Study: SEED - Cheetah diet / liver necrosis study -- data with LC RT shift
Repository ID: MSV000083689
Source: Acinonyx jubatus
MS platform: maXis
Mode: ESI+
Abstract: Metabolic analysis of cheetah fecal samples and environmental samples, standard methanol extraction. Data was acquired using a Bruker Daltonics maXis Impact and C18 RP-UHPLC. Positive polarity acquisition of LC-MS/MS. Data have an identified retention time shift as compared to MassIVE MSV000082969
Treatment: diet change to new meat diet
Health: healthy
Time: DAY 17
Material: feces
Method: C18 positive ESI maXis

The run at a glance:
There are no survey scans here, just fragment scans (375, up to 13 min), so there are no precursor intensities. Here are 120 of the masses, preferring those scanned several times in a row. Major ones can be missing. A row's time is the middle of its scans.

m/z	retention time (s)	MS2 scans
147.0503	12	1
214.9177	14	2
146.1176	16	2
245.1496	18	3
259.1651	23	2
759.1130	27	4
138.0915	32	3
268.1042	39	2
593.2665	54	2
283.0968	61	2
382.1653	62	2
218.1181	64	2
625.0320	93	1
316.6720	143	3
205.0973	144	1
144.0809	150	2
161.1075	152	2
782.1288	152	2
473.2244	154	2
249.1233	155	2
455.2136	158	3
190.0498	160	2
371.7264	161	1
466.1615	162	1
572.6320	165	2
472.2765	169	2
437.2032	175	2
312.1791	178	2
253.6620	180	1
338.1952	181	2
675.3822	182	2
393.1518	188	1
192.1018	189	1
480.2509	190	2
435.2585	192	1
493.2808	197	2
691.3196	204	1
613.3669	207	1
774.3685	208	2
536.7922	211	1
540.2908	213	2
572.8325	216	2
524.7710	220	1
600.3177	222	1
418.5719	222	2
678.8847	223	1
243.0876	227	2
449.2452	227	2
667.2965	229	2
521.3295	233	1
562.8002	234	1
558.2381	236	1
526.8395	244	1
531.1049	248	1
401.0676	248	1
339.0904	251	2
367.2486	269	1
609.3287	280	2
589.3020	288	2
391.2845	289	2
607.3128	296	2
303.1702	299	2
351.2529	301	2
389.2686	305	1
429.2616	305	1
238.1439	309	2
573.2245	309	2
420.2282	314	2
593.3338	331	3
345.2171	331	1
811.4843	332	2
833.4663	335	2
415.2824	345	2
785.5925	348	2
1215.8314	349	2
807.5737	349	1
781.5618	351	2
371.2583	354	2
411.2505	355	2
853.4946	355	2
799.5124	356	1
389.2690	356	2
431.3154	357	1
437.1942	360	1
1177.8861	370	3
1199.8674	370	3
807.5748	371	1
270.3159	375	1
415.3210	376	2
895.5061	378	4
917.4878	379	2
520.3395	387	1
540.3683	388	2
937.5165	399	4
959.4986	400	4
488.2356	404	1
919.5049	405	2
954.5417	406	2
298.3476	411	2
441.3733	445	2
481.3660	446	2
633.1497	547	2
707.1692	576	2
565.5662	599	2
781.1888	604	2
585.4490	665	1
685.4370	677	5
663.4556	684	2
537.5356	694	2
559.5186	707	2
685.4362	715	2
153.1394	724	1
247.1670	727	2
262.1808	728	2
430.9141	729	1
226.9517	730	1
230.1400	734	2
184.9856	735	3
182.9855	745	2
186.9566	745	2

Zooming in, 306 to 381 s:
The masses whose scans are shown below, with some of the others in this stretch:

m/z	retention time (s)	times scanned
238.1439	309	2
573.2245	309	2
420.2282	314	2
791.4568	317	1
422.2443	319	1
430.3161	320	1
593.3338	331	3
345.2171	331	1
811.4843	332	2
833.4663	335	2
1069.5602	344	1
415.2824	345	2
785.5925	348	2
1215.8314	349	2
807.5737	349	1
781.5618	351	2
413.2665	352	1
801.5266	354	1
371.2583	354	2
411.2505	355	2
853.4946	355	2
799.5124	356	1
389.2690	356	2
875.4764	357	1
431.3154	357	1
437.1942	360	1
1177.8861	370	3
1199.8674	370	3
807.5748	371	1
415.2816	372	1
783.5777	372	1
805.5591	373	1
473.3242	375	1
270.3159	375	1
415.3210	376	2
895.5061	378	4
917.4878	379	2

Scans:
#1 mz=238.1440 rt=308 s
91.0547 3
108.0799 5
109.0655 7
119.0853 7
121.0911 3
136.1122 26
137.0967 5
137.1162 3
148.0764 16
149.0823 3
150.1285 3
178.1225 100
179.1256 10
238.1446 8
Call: Ion C13H20NO3+, likely [M+H]+ of C13H19NO3; structure open. Confidence 0.88.
Peak formulas, by exact mass: 238.1446 precursor; 178.1225 C11H16NO+; 148.0764 C9H10NO+; 137.0967 C9H13O+; 136.1122 C9H14N+; 119.0853 C9H11+; 109.0655 C7H9O+; 108.0799 C7H10N+

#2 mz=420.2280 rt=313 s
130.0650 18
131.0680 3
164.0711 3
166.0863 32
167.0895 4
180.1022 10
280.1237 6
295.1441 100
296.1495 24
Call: Tentative composition C25H30N3O3+. Confidence 0.61.
Peak formulas, by exact mass: 295.1441 C18H19N2O2+; 180.1022 C10H14NO2+; 166.0863 C9H12NO2+; 130.0650 C9H8N+

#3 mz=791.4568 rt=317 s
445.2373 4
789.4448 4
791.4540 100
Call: Tentative composition C41H68NaO13+. This ion alone may not settle the call.

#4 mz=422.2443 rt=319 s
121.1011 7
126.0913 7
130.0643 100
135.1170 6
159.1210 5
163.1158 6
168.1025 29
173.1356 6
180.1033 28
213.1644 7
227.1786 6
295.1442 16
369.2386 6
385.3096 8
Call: Ion C25H32N3O3+, likely [M+H]+ of C25H31N3O3; structure open. A better scan would help confirm this. Confidence 0.83.
Peak formulas, by exact mass: 295.1442 C18H19N2O2+; 227.1786 C17H23+; 213.1644 C16H21+; 168.1025 C9H14NO2+; 135.1170 C10H15+; 130.0643 C9H8N+; 126.0913 C7H12NO+; 121.1011 C9H13+

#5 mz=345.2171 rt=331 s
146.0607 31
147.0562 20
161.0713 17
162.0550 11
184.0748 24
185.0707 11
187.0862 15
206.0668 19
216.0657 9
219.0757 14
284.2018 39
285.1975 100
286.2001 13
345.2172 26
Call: Ion C20H29N2O3+, likely [M+H]+ of C20H28N2O3; structure open. Confidence 0.84.
Peak formulas, by exact mass: 345.2172 precursor; 284.2018 C19H26NO+; 219.0757 C11H11N2O3+; 216.0657 C12H10NO3+; 187.0862 C11H11N2O+; 185.0707 C11H9N2O+; 162.0550 C9H8NO2+; 161.0713 C9H9N2O+; 147.0562 C8H7N2O+; 146.0607 C9H8NO+

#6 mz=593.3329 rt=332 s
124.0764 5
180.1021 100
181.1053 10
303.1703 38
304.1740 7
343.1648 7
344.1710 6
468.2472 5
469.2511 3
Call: [M+H]+ of C33H44N4O6; best candidate, uncertain: Urobilinogen, CCC1=C(C)C(Cc2[nH]c(Cc3[nH]c(CC4NC(=O)C(C)=C4CC)c(C)c3CCC(=O)O)c(CCC(=O)O)c2C)NC1=O. Confidence 0.65. Class: Tetrapyrroles and derivatives.
Peak formulas, by exact mass: 343.1648 C19H23N2O4+; 303.1703 C17H23N2O3+; 180.1021 C10H14NO2+; 124.0764 C7H10NO+
Chance of each structure for C33H44N4O6 [M+H]+: Urobilinogen, CCC1=C(C)C(Cc2[nH]c(Cc3[nH]c(CC4NC(=O)C(C)=C4CC)c(C)c3CCC(=O)O)c(CCC(=O)O)c2C)NC1=O, p=0.65; CCC1=C(C)C(Cc2[nH]c(Cc3[nH]c(CC4NC(=O)C(CC)=C4C)c(C)c3CCC(=O)O)c(CCC(=O)O)c2C)NC1=O, p=0.06; something else, p=0.29

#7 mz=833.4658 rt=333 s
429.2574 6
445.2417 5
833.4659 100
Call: Tentative composition C43H70NaO14+. A better scan would help confirm this. Confidence 0.82.
Peak formulas, by exact mass: 833.4659 precursor; 445.2417 C20H38NaO9+; 429.2574 C33H33+

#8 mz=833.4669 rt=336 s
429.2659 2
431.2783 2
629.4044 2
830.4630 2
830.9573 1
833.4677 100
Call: Tentative composition C43H70NaO14+.

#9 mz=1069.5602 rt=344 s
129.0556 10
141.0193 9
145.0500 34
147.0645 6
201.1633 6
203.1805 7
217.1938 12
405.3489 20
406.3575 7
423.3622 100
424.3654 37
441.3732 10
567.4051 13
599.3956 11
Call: [M+H]+ of C54H84O21; a weak lead is Soyasaponin bg, CC1=C(O)C(=O)CC(OC2CC(C)(C)CC3C4=CCC5C6(C)CCC(OC7OC(C(=O)O)C(O)C(O)C7OC7OC(CO)C(O)C(O)C7OC7OC(C)C(O)C(O)C7O)C(C)(CO)C6CCC5(C)C4(C)CCC23C)O1 or something close to it. Confidence 0.67. Class: Prenol lipids. This ion alone may not settle the call.
Peak formulas, by exact mass: 599.3956 C36H55O7+; 441.3732 C30H49O2+; 423.3622 C30H47O+; 203.1805 C15H23+; 201.1633 C15H21+; 147.0645 C6H11O4+; 145.0500 C6H9O4+; 141.0193 C6H5O4+; 129.0556 C6H9O3+

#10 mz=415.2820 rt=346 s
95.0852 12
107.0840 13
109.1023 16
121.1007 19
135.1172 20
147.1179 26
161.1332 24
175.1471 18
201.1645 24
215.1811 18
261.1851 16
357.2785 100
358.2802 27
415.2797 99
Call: [M+Na]+, C24H40O4, CC(CCC(=O)O)C1CCC2C3C(O)CC4CC(O)CCC4(C)C3CCC12C, ChenoDeoxyCholic acid [level 2] Alternative with the same formula: Isodeoxycholic acid (CC(CCC(=O)O)C1CCC2C3C(O)CC4CCCCC4(C)C3CC(O)C12C). (Lipids and lipid-like molecules / Steroids and steroid derivatives).
Peak formulas, by exact mass: 415.2797 precursor; 357.2785 C24H37O2+; 261.1851 C17H25O2+; 201.1645 C15H21+; 161.1332 C12H17+; 135.1172 C10H15+; 121.1007 C9H13+; 95.0852 C7H11+

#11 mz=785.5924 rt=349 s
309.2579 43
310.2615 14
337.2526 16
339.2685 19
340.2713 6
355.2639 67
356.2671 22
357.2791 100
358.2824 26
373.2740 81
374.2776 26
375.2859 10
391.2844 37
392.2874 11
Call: Comes out with scan 10, and the two masses fit one molecule, C24H40O4, as [M+Na]+ there and [2M+H]+ here. So this ion is probably C48H81O8+.
Peak formulas, by exact mass: 391.2844 C24H39O4+; 373.2740 C24H37O3+; 357.2791 C24H37O2+; 355.2639 C24H35O2+; 339.2685 C24H35O+; 337.2526 C24H33O+; 309.2579 C23H33+

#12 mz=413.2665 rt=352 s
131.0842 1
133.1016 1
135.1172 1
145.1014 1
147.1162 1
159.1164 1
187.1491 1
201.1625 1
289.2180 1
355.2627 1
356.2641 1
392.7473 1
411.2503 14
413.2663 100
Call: Ion formula C24H38NaO4+; adduct and structure open. A better scan would help confirm this.

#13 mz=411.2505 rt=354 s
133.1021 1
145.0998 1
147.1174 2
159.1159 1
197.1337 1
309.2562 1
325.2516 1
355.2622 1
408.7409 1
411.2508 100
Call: Tentative composition C24H36NaO4+. Confidence 0.79.
Peak formulas, by exact mass: 411.2508 precursor; 147.1174 C11H15+; 133.1021 C10H13+
Chance of each structure for C24H36O4 [M+Na]+: CC(=O)OC1CCC2(C)C(=CCC3C2CCC2(C)C(C(C)C(=O)O)CCC32)C1, p=0.30; abietinol-18-succinic acid, CC(C)C1=CC2=CCC3C(C)(COC(=O)CCC(=O)O)CCCC3(C)C2CC1, p=0.06; CCC1CCC2C3CC=C4CC(OC(=O)CC(=O)O)CCC4(C)C3CCC12C, p=0.04; something else, p=0.60

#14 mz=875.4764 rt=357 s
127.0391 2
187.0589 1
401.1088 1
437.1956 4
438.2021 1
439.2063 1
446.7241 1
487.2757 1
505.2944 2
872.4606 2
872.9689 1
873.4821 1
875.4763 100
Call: Ion C45H72NaO15+, likely [M+Na]+ of C45H72O15; structure open. This ion alone may not settle the call. Confidence 0.86.
Peak formulas, by exact mass: 875.4763 precursor; 505.2944 C30H42NaO5+; 487.2757 C21H43O12+; 439.2063 C33H27O+; 438.2021 C24H31NaO6+•; 437.1956 C26H29O6+; 401.1088 C17H21O11+; 127.0391 C6H7O3+

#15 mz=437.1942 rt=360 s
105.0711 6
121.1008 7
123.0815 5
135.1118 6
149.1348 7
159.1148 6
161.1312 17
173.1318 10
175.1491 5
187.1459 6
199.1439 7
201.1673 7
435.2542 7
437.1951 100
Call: Tentative composition C24H30NaO6+. A better scan would help confirm this.

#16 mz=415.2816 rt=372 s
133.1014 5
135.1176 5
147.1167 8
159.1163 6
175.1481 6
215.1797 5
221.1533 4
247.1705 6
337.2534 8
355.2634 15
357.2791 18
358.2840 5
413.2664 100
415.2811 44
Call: Ion formula C24H40NaO4+; adduct and structure open. May be an in-source fragment.

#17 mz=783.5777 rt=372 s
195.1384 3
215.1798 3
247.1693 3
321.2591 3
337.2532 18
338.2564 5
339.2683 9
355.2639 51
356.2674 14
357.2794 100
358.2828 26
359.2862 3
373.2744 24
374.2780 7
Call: [M+H]+ of C48H78O8; a weak lead is CC(CCC(=O)O)C1CCC2C3C(O)CC4CC(OC(=O)CCC(C)C5CCC6C7C(O)CC8CC(O)CCC8(C)C7CC(O)C56C)CCC4(C)C3CCC12C or something close to it. Confidence 0.52.
Peak formulas, by exact mass: 373.2744 C24H37O3+; 357.2794 C24H37O2+; 355.2639 C24H35O2+; 339.2683 C24H35O+; 337.2532 C24H33O+
Chance of each structure for C48H78O8 [M+H]+: CC(CCC(=O)O)C1CCC2C3C(O)CC4CC(OC(=O)CCC(C)C5CCC6C7C(O)CC8CC(O)CCC8(C)C7CC(O)C56C)CCC4(C)C3CCC12C, p=0.38; CC(CCC(=O)OC1CCC2(C)C(C1)CC(O)C1C2CC(O)C2(C)C(C(C)CCC(=O)O)CCC12)C1CCC2C3CCC4CC(O)CCC4(C)C3CC(O)C12C, p=0.10; CC(CCC(=O)OC1CCC2(C)C(C1)CC(O)C1C2CC(O)C2(C)C(C(C)CCC(=O)O)CCC12)C1CCC2C3C(O)CC4CC(O)CCC4(C)C3CCC12C, p=0.07; something else, p=0.45

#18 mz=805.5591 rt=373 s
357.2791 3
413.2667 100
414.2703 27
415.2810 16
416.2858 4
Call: Elutes with scan 17, and the two masses fit one molecule, C48H78O8, as [M+H]+ there and [M+Na]+ here. [M+Na]+ of C48H78O8; a weak lead is CC(CCC(=O)O)C1CCC2C3C(O)CC4CC(OC(=O)CCC(C)C5CCC6C7C(O)CC8CC(O)CCC8(C)C7CC(O)C56C)CCC4(C)C3CCC12C or something close to it. This ion alone may not settle the call. Confidence 0.51.
Peak formulas, by exact mass: 415.2810 C24H40NaO4+; 413.2667 C24H38NaO4+

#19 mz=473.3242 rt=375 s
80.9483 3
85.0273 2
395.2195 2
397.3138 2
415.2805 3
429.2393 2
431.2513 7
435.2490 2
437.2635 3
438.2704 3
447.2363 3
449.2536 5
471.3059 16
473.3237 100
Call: Ion C27H46NaO5+, likely [M+Na]+ of C27H46O5; structure open.

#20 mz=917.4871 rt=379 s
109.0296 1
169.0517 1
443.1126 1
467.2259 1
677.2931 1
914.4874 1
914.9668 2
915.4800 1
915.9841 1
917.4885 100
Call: Tentative composition C47H74NaO16+. A better scan would help confirm this.

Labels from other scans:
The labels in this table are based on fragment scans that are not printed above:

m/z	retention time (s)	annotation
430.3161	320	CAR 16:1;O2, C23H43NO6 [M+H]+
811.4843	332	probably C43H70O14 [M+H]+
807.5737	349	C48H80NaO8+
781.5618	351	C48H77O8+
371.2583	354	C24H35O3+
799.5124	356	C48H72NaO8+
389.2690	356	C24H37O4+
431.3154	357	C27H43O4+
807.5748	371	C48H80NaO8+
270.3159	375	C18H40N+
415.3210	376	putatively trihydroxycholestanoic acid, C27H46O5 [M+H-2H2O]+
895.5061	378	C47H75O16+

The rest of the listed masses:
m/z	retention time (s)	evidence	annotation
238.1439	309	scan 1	probably C13H19NO3 [M+H]+
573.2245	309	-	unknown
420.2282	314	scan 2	tentatively C25H30N3O3+
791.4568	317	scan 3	tentatively C41H68NaO13+
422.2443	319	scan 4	probably C25H31N3O3 [M+H]+
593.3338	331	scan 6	tentatively Urobilinogen, C33H44N4O6 [M+H]+
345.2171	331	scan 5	probably C20H28N2O3 [M+H]+
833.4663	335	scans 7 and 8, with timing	probably [M+Na]+ of the molecule that gives 811.4843 (C43H70O14)
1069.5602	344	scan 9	tentatively Soyasaponin bg or an isomer, C54H84O21 [M+H]+
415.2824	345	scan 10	putatively ChenoDeoxyCholic acid or an isomer, C24H40O4 [M+Na]+
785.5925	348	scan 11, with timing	probably [2M+H]+ of the molecule that gives 415.2824 (putatively ChenoDeoxyCholic acid or an isomer)
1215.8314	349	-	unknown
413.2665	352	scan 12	probably C24H38NaO4+
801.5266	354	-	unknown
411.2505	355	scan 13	tentatively C24H36NaO4+
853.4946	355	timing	probably [M+H]+ of the molecule that gives 875.4764 (C45H72O15)
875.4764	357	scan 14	probably C45H72O15 [M+Na]+
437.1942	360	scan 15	tentatively C24H30NaO6+
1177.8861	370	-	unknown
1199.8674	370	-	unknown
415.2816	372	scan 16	probably C24H40NaO4+
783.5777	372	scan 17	tentatively CC(CCC(=O)O)C1CCC2C3C(O)CC4CC(OC(=O)CCC(C)C5CCC6C7C(O)CC8CC(O)CCC8(C)C7CC(O)C56C)CCC4(C)C3CCC12C or an isomer, C48H78O8 [M+H]+
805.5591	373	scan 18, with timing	probably [M+Na]+ of the molecule that gives 783.5777 (C48H78O8)
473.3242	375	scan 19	probably C27H46O5 [M+Na]+
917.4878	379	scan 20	tentatively C47H74NaO16+

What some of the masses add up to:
- At 332 s, 2 masses probably come from one molecule, C43H70O14: 811.4843 [M+H]+ and 833.4663 [M+Na]+.
- At 345 s, 2 masses probably come from one molecule, putatively ChenoDeoxyCholic acid or an isomer (C24H40O4): 415.2824 [M+Na]+ and 785.5925 [2M+H]+.
- At 357 s, 2 masses probably come from one molecule, C45H72O15: 875.4764 [M+Na]+ and 853.4946 [M+H]+.
- At 372 s, 2 masses probably come from one molecule, tentatively CC(CCC(=O)O)C1CCC2C3C(O)CC4CC(OC(=O)CCC(C)C5CCC6C7C(O)CC8CC(O)CCC8(C)C7CC(O)C56C)CCC4(C)C3CCC12C or an isomer (C48H78O8): 783.5777 [M+H]+ and 805.5591 [M+Na]+.